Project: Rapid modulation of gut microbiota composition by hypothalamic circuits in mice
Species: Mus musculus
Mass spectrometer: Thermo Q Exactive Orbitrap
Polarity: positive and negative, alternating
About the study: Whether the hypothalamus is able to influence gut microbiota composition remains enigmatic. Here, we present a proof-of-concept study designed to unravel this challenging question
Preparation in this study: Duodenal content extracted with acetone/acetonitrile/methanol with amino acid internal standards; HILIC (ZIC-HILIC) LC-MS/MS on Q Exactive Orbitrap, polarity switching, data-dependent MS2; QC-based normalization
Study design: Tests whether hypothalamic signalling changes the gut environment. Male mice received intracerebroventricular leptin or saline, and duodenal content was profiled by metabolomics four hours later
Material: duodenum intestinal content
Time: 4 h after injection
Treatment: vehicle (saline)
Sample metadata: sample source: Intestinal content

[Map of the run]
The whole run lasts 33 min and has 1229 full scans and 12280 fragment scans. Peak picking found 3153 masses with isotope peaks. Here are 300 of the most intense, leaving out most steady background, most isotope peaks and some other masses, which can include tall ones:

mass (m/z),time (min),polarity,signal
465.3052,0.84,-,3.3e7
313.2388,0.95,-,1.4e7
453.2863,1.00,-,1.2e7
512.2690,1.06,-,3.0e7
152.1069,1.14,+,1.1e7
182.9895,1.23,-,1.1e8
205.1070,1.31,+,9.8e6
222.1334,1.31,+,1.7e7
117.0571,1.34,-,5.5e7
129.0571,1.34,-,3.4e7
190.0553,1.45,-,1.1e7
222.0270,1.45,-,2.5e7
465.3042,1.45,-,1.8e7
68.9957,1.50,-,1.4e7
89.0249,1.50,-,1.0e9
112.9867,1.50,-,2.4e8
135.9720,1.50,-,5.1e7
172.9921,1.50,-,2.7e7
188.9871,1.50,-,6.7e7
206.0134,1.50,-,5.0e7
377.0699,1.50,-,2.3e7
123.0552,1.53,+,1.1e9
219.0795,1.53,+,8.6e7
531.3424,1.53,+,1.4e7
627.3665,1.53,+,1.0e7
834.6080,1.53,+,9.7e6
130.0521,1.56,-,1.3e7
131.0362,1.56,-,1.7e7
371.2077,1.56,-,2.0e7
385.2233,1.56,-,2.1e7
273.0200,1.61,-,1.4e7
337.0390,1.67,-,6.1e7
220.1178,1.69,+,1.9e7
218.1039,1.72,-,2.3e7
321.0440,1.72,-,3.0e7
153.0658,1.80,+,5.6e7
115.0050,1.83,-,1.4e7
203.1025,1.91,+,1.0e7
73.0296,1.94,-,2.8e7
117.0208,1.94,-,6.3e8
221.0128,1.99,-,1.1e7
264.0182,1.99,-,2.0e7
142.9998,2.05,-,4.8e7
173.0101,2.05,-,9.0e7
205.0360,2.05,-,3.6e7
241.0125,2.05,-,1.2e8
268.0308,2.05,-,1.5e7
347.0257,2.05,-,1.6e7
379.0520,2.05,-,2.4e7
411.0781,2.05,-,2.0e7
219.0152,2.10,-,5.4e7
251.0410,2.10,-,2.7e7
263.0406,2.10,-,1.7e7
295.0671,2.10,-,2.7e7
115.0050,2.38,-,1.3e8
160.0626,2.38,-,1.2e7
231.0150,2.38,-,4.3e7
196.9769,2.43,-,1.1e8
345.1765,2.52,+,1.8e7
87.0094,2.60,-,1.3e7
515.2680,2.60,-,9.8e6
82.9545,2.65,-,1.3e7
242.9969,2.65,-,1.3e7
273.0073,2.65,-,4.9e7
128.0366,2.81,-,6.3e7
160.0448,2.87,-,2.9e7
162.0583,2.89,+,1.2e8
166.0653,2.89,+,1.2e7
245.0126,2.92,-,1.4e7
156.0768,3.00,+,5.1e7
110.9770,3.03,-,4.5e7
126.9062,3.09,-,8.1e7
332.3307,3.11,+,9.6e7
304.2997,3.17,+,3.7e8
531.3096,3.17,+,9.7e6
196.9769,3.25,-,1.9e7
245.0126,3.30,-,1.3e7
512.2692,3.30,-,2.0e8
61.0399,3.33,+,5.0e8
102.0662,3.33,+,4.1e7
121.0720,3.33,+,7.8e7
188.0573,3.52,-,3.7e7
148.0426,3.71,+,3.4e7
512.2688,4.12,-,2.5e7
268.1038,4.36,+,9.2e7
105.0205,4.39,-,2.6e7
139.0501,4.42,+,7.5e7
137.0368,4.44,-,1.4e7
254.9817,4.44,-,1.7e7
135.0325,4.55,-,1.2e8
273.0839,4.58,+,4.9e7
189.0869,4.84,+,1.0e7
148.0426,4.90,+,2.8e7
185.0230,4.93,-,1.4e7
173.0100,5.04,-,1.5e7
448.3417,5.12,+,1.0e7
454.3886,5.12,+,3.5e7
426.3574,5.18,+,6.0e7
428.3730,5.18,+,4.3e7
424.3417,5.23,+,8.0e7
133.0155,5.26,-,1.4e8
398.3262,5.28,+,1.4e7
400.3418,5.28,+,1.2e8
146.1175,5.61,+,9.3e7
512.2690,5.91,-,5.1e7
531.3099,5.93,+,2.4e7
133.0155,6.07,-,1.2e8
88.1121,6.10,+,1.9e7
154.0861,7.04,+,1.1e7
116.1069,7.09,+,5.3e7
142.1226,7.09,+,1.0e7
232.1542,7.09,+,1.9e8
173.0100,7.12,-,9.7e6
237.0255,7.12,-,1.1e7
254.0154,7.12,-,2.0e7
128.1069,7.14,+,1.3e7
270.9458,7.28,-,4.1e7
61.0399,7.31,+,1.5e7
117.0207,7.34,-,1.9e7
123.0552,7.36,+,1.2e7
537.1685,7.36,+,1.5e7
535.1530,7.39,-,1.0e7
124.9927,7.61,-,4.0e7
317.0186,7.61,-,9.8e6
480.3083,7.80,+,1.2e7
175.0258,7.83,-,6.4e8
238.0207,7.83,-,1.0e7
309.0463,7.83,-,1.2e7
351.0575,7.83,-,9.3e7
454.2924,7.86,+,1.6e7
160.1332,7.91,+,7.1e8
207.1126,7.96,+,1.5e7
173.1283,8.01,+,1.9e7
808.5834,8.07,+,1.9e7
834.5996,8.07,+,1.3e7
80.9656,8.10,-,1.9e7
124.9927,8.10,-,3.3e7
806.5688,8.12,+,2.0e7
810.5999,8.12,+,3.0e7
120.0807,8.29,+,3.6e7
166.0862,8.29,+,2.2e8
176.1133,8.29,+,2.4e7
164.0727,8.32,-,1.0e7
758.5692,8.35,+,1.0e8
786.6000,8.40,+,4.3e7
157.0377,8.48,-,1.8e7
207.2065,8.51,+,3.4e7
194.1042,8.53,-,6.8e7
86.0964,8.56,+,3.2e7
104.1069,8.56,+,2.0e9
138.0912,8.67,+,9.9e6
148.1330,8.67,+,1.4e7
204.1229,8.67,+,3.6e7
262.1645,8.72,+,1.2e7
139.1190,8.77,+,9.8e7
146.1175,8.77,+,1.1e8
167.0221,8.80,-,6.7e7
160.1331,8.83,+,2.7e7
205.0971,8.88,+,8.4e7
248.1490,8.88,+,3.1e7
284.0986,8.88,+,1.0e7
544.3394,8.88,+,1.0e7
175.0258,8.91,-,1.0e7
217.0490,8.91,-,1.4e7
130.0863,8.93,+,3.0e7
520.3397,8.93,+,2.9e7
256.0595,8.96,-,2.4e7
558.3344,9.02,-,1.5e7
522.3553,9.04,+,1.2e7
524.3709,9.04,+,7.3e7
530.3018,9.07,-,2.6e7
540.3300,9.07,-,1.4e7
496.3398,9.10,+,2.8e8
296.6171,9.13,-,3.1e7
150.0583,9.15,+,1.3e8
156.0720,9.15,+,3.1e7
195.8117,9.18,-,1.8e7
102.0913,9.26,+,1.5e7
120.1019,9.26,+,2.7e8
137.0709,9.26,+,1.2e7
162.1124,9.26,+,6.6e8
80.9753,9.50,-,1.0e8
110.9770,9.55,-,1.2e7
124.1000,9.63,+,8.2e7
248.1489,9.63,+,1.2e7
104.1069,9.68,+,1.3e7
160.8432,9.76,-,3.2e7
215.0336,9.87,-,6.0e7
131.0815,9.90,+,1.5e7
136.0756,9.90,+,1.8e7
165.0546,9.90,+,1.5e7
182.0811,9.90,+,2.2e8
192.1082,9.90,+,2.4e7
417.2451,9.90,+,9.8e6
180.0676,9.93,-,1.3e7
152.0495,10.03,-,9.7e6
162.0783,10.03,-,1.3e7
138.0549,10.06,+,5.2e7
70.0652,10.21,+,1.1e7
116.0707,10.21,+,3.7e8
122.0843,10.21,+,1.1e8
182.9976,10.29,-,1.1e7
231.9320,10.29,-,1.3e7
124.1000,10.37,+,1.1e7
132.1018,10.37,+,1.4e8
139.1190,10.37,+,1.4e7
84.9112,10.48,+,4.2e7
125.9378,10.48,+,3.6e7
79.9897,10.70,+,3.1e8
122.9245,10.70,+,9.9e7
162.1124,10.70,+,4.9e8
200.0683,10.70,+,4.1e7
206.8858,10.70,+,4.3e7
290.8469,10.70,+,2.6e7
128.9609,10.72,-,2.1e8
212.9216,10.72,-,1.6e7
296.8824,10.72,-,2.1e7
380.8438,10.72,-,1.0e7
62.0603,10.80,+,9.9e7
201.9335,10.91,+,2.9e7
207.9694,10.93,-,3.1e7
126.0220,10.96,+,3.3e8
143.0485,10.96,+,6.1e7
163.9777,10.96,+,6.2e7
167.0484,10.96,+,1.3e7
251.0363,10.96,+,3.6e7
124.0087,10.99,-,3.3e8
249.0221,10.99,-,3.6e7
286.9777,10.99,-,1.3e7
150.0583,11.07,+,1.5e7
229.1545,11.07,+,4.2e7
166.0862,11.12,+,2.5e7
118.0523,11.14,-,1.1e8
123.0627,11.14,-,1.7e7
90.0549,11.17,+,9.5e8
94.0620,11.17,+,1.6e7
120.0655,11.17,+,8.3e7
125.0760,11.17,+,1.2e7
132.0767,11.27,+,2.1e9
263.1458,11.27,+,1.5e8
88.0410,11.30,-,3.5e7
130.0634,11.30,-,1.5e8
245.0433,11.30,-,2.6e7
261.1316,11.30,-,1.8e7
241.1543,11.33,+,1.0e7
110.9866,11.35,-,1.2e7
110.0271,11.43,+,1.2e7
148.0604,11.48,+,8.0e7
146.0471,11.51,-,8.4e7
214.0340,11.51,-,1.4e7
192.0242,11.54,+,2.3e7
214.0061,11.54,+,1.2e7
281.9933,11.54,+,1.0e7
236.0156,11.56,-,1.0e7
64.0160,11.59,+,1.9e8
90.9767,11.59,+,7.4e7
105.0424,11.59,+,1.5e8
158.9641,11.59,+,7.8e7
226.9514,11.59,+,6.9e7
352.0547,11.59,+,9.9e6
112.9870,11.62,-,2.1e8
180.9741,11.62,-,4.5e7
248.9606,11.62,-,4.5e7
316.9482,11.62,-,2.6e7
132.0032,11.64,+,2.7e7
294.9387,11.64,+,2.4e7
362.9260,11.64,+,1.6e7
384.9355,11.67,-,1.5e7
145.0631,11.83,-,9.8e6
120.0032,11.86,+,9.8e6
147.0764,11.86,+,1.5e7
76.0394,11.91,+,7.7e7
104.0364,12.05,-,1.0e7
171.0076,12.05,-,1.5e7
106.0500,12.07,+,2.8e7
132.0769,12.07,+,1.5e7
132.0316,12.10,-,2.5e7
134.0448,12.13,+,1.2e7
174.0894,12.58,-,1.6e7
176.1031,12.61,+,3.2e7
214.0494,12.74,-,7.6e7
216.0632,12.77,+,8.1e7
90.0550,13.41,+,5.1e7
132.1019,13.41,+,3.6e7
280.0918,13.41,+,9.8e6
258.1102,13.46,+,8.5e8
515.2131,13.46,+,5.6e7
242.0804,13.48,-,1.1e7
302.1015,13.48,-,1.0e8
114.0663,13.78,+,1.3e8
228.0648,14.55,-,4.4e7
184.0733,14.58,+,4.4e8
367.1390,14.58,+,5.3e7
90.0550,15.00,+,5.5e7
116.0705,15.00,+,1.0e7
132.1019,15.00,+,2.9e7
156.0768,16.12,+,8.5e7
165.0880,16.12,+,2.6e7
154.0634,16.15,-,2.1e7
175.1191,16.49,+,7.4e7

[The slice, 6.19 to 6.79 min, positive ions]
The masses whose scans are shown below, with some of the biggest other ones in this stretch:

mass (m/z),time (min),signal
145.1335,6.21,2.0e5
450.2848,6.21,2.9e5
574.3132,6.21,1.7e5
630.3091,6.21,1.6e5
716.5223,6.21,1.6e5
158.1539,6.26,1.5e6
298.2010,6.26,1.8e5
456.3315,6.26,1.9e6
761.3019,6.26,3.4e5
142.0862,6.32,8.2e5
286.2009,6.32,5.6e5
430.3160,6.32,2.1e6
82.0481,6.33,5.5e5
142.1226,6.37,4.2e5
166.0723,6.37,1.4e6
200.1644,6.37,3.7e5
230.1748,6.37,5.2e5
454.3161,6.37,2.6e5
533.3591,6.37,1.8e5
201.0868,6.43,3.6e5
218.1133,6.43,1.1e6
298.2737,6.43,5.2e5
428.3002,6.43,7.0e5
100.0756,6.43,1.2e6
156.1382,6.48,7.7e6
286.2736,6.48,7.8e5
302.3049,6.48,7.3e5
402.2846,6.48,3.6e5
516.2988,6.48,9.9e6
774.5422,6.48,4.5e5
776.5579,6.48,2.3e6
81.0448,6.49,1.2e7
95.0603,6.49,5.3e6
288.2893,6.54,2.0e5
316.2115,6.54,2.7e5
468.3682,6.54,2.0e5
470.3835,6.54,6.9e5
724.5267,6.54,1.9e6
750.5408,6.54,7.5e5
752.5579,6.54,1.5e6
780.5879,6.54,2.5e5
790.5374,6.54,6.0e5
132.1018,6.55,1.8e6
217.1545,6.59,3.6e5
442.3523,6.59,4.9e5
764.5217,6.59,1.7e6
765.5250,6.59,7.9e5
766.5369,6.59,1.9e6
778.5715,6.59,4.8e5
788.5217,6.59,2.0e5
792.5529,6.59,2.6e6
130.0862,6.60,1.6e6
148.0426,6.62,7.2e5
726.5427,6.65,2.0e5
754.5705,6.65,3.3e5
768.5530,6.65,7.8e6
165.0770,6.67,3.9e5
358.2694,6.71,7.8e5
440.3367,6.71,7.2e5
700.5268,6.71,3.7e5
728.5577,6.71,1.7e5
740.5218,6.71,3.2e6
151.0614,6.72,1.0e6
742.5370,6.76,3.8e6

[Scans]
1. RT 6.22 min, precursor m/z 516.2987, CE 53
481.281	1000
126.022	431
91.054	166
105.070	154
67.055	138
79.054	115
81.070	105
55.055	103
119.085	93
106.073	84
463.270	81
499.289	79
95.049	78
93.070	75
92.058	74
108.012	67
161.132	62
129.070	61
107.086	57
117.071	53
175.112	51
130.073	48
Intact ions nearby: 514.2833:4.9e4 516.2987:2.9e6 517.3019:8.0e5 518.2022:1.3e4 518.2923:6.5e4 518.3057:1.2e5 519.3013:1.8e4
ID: Composition C26H46NO7S+; not identified further. (p = 0.92) Likely class: Steroids and steroid derivatives.

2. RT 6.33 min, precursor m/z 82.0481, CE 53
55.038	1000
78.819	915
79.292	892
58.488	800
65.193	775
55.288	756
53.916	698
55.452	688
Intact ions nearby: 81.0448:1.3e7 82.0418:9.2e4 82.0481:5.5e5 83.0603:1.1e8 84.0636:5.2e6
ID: Losses from the precursor: HCN to 55.038. Composition C4H5N2+; not identified further. What was isolated is the M+1 isotope of that ion.

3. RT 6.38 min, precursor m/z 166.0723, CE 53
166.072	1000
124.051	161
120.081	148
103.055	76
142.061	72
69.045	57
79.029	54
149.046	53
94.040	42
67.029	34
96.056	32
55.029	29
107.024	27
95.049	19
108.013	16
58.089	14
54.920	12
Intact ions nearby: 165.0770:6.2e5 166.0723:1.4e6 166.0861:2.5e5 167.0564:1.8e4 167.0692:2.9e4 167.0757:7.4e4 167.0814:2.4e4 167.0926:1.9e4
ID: Losses from the precursor: NH3 to 149.046. Assigned ions: 124.051 C5H6N3O+, 69.045 C3H5N2+. [M+H]+ of C6H7N5O; best candidate, uncertain: 7-MeG, Cn1cnc2nc(N)nc(O)c21. (p = 0.61).
Structure candidates for C6H7N5O [M+H]+, most likely first:
- 0.61 7-MeG, Cn1cnc2nc(N)nc(O)c21
- 0.06 2-amino-7,8-dihydro-3H-pteridin-4-one, Nc1nc2c(c(=O)[nH]1)N=CCN2
- 0.06 9-Methylguanine, Cn1cnc2c(O)nc(N)nc21
- 0.27 other

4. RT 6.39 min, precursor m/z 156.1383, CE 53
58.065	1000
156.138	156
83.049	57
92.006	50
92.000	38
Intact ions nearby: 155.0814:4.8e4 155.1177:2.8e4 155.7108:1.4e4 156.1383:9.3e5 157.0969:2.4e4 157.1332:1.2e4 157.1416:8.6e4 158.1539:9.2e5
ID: Peaks explained: 83.049 C5H7O+, 58.065 C3H8N+. [M+H]+ of C9H17NO, probably Triacetonamine, CC1(C)CC(=O)CC(C)(C)N1. (p = 0.85). Likely class: Piperidines.
Structure candidates for C9H17NO [M+H]+, most likely first:
- 0.85 Triacetonamine, CC1(C)CC(=O)CC(C)(C)N1
- 0.15 other

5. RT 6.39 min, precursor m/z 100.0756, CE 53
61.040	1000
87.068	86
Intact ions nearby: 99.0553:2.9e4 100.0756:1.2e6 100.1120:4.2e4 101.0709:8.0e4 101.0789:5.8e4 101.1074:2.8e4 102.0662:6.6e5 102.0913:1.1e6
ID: Ion formula probably C5H10NO+. Much of the strong signal is not assigned to this ion.

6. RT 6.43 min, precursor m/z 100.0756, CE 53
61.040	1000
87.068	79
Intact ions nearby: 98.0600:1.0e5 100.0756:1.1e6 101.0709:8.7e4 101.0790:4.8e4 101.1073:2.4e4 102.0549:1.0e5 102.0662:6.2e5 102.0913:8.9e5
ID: Ion formula probably C5H10NO+. Much of the strong signal is not assigned to this ion.

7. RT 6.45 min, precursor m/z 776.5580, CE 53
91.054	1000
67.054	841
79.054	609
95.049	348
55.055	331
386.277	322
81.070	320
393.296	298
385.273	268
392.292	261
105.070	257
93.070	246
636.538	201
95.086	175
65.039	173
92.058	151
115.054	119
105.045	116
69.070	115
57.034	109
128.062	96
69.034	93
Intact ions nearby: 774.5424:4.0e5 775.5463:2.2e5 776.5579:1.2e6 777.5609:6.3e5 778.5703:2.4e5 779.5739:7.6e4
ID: Assigned product ions: 95.049 C6H7O+, 91.054 C7H7+, 79.054 C6H7+, 67.054 C5H7+. Ion formula probably C45H79NO7P+. (p = 0.59)

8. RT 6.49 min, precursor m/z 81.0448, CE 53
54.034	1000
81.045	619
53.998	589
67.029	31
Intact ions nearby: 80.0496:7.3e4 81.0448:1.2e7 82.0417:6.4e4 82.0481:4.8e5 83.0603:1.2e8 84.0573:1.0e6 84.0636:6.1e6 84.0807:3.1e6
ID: C4H5N2+; most likely C4H4N2 as [M+H]+. No structure assigned. (p = 0.90)

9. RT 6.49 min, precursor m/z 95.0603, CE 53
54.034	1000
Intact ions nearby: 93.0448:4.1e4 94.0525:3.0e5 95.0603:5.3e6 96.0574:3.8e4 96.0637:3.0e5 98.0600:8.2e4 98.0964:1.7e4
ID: Composition C5H7N2+; not identified further. Possibly formed in the source. (p = 1.00)

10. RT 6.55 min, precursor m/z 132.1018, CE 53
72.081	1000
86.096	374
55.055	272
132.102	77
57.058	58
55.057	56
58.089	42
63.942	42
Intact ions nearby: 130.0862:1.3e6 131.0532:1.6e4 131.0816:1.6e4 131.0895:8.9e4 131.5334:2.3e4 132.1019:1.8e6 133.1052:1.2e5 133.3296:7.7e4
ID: Fragments: 86.096 C5H12N+, 72.081 C4H10N+, 55.055 C4H7+. C6H14NO2+; most likely C6H13NO2 as [M+H]+. No structure assigned. (p = 0.99). Likely class: Carboxylic acids and derivatives.
Structure candidates for C6H13NO2 [M+H]+, most likely first:
- 0.46 Valine methyl ester, COC(=O)C(N)C(C)C
- 0.04 beta-Homovaline, CC(C)C(N)CC(=O)O
- 0.50 other

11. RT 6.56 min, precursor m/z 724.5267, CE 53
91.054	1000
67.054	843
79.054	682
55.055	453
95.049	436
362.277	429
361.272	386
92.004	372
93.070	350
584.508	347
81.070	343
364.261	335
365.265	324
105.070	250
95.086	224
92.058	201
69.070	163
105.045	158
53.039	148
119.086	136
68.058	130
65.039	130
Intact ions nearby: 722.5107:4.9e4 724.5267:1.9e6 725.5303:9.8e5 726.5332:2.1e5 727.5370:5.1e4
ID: Composition C41H75NO7P+; not identified further. (p = 0.96) Likely class: Glycerophospholipids.

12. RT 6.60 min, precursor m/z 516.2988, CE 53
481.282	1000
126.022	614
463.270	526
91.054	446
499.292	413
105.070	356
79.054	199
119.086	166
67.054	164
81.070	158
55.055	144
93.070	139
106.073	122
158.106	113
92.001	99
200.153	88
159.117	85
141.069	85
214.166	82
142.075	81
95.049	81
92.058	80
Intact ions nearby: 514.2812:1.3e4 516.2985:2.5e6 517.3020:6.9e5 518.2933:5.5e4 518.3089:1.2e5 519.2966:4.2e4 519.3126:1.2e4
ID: Composition C26H46NO7S+; not identified further. (p = 0.92) Likely class: Steroids and steroid derivatives.

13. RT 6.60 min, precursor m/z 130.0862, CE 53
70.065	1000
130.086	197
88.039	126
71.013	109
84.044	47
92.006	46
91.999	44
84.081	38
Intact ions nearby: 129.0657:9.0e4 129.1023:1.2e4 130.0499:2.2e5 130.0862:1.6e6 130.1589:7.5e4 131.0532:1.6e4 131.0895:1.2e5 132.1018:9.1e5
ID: Fragments: 88.039 C3H6NO2+, 71.013 C3H3O2+, 70.065 C4H8N+. C6H12NO2+; most likely C6H11NO2 as [M+H]+. No structure assigned. (p = 0.97).
Structure candidates for C6H11NO2 [M+H]+, most likely first:
- 0.05 3-iminohexanoic acid, CCCC(=N)CC(=O)O
- 0.05 O=C(O)CC1CCCN1
- 0.90 other

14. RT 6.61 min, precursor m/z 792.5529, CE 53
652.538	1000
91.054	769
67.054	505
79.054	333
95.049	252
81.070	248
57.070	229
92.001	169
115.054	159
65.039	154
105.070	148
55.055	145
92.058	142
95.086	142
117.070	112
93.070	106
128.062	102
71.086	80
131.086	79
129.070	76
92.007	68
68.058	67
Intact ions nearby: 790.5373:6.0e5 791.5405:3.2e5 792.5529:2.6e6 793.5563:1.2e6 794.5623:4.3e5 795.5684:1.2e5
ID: Assigned product ions: 95.049 C6H7O+, 91.054 C7H7+, 81.070 C6H9+, 79.054 C6H7+, 67.054 C5H7+, 57.070 C4H9+. Ion formula probably C45H79NO8P+. (p = 0.52)

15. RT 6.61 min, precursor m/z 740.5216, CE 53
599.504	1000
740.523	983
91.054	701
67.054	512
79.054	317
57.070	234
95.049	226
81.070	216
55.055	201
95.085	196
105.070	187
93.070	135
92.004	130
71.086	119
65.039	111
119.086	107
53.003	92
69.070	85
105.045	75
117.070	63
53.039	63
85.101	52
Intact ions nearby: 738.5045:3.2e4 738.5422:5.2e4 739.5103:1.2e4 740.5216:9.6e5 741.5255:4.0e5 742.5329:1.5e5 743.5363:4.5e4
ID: Level 3: PE 36:4 | C41H74NO8P | [M+H]+.

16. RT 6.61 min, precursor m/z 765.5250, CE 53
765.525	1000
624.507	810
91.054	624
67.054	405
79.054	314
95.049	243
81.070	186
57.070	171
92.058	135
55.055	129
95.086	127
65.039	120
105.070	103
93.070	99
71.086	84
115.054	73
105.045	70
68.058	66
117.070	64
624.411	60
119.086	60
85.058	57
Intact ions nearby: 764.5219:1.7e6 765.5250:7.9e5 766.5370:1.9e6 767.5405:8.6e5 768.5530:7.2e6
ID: Losses from the precursor: C2H8NO4P to 624.507. Composition C43H75NO8P+; not identified further. (p = 0.98) Likely class: Glycerophospholipids. What was isolated is the M+1 isotope of that ion.

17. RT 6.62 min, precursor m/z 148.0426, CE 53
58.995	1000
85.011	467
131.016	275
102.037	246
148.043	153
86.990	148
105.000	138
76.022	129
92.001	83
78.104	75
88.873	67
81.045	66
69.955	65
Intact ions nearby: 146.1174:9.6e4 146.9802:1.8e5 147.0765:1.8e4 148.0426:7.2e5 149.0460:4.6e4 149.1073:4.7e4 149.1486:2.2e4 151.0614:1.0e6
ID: Fragments: 131.016 C5H7O2S+, 105.000 C3H5O2S+, 102.037 C4H8NS+, 86.990 C3H3OS+, 85.011 C4H5S+, 58.995 C2H3S+. Composition C5H10NO2S+; not identified further. (p = 1.00) Likely class: Carboxylic acids and derivatives.

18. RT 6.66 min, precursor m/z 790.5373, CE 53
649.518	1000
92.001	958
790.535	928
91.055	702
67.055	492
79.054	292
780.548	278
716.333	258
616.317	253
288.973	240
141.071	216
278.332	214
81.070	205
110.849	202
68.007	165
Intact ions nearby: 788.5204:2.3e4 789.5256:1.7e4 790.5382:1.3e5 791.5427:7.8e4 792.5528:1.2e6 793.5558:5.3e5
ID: Losses from the precursor: C2H8NO4P to 649.518. Assigned product ions: 91.055 C7H7+, 79.054 C6H7+, 67.055 C5H7+. Ion formula probably C45H77NO8P+.

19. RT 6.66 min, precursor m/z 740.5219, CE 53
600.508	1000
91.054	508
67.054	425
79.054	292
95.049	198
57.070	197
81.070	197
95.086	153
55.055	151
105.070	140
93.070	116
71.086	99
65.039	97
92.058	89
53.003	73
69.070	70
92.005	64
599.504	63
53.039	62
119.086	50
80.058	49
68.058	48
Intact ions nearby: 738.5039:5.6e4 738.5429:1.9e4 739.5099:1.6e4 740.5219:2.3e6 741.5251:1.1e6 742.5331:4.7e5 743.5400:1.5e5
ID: Composition C41H75NO8P+; not identified further. (p = 0.92) Likely class: Glycerophospholipids.

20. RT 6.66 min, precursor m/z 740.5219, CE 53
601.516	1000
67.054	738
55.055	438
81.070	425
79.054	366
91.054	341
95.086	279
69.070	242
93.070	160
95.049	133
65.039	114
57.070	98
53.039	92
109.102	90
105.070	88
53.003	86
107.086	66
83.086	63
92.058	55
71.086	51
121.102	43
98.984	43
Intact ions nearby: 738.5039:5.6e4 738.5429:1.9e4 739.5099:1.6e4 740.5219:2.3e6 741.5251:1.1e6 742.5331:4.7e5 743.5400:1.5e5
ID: Ion formula probably C41H75NO8P+. (p = 0.70)

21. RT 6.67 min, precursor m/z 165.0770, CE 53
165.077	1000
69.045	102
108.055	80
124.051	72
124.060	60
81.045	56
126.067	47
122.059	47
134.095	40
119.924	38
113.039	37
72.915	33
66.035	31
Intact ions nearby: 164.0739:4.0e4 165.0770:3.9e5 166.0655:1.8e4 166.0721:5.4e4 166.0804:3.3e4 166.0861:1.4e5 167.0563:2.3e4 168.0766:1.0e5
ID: Composition C7H9N4O+; not identified further. (p = 1.00)

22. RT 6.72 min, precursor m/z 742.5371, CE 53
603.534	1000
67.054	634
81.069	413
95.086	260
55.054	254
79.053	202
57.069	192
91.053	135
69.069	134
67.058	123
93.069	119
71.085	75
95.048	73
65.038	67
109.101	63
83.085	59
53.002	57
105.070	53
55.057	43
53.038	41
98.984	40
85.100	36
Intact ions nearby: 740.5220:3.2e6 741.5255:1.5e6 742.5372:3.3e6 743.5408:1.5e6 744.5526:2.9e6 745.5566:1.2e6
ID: Probably PA 38:4, C41H73O8P, as [M+NH4]+. (p = 0.74)

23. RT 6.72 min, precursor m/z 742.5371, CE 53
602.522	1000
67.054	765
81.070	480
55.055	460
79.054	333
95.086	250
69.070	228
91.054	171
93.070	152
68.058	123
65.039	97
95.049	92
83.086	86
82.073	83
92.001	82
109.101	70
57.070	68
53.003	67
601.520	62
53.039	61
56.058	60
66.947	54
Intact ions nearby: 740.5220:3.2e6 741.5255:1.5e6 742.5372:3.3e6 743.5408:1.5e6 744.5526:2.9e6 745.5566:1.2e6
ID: Ion formula probably C41H77NO8P+. A better scan would help confirm this. (p = 0.73)

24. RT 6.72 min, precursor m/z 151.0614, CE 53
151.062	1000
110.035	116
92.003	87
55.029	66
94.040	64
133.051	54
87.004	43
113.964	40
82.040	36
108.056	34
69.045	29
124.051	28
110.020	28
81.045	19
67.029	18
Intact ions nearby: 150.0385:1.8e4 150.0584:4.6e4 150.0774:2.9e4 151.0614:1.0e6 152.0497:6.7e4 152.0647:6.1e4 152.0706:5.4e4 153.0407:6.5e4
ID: Fragment formulas: 110.035 C4H4N3O+, 94.040 C4H4N3+, 55.029 C2H3N2+. Composition C6H7N4O+; not identified further. (p = 1.00) Likely class: Imidazopyrimidines.

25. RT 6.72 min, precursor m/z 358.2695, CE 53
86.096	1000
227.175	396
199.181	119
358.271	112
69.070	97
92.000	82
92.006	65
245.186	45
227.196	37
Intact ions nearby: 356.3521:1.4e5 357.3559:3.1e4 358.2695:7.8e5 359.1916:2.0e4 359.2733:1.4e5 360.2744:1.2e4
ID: Fragments: 227.175 C12H23N2O2+, 86.096 C5H12N+. C18H36N3O4+; most likely C18H35N3O4 as [M+H]+. No structure assigned. (p = 0.95).
Structure candidates for C18H35N3O4 [M+H]+, most likely first:
- 0.15 Leu-leu-leu, CC(C)CC(N)C(=O)NC(CC(C)C)C(=O)NC(CC(C)C)C(=O)O
- 0.04 Ile-Ile-Ile, CCC(C)C(N)C(=O)NC(C(=O)NC(C(=O)O)C(C)CC)C(C)CC
- 0.81 other

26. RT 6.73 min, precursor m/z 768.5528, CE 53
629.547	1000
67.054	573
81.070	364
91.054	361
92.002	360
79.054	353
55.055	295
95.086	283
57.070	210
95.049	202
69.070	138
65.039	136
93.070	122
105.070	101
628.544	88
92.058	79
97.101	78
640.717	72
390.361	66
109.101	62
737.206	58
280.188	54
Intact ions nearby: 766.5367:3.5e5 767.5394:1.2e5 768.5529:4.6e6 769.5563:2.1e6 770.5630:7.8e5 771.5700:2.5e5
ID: Fragments with one fitting formula: 91.054 C7H7+, 81.070 C6H9+, 79.054 C6H7+, 67.054 C5H7+, 55.055 C4H7+. Possible markers: 91.054 (benzyl or tropylium).

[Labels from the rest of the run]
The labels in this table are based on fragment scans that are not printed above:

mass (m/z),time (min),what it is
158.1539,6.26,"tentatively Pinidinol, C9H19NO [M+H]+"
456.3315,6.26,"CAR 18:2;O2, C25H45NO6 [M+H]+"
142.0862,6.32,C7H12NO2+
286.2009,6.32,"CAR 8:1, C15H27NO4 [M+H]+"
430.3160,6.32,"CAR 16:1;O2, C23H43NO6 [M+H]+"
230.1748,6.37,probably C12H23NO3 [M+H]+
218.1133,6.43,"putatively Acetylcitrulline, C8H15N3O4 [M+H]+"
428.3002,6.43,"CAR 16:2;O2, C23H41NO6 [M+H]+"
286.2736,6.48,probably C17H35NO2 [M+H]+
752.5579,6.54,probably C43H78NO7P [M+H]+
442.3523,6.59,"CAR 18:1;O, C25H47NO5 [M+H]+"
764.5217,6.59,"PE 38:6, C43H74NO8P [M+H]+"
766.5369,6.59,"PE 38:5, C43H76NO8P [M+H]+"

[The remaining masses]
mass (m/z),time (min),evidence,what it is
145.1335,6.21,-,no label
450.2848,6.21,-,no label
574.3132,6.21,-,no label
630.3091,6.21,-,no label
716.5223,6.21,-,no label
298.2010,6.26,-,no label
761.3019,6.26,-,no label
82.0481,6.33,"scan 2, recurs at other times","perhaps an isotope peak of C4H5N2+ (perhaps background, or a peak's tail)"
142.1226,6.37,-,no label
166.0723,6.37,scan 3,"tentatively 7-MeG, C6H7N5O [M+H]+"
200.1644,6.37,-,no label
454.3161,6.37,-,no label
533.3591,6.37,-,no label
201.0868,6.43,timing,probably [M+H-NH3]+ of the molecule that gives 218.1133 (putatively Acetylcitrulline)
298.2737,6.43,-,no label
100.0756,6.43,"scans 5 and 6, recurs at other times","tentatively C5H10NO+ (the spectrum may be mixed) (perhaps background, or a peak's tail)"
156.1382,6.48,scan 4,"likely Triacetonamine, C9H17NO [M+H]+, usually a lab contaminant"
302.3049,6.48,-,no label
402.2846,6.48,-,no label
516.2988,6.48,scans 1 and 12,C26H46NO7S+
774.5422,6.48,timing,probably [M+Na]+ of the molecule that gives 752.5579 (C43H78NO7P)
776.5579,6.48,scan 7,tentatively C45H79NO7P+
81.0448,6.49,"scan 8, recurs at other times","probably C4H4N2 [M+H]+ (perhaps background, or a peak's tail)"
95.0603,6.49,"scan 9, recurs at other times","C5H7N2+ (perhaps background, or a peak's tail)"
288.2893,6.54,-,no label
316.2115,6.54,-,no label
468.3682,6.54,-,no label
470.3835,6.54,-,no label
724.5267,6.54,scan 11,C41H75NO7P+
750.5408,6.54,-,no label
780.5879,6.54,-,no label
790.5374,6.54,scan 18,tentatively C45H77NO8P+
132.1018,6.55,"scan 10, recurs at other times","probably C6H13NO2 [M+H]+ (perhaps background, or a peak's tail)"
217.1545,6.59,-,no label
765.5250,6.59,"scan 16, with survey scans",probably an isotope peak of 764.5217
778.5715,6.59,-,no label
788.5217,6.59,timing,probably [M+Na]+ of the molecule that gives 766.5369 (PE 38:5)
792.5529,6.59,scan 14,tentatively C45H79NO8P+
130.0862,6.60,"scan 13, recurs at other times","probably C6H11NO2 [M+H]+ (perhaps background, or a peak's tail)"
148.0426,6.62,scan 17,C5H10NO2S+
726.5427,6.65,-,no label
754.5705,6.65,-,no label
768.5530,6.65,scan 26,no label
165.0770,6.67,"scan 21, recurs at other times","C7H9N4O+ (perhaps background, or a peak's tail)"
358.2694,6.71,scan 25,probably C18H35N3O4 [M+H]+
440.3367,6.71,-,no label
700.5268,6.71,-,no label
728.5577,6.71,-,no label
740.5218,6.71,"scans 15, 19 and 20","PE 36:4, C41H74NO8P [M+H]+"
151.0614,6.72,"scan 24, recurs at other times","C6H7N4O+ (perhaps background, or a peak's tail)"
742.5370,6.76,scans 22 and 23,"likely PA 38:4, C41H73O8P [M+NH4]+"

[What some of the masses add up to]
- At 6.43 min, 2 masses probably come from one molecule, putatively Acetylcitrulline (C8H15N3O4): 218.1133 [M+H]+ and 201.0868 [M+H-NH3]+.
- At 6.54 min, 2 masses probably come from one molecule, C43H78NO7P: 752.5579 [M+H]+ and 774.5422 [M+Na]+.
- At 6.59 min, 2 masses probably come from one molecule, PE 38:5 (C43H76NO8P): 766.5369 [M+H]+ and 788.5217 [M+Na]+.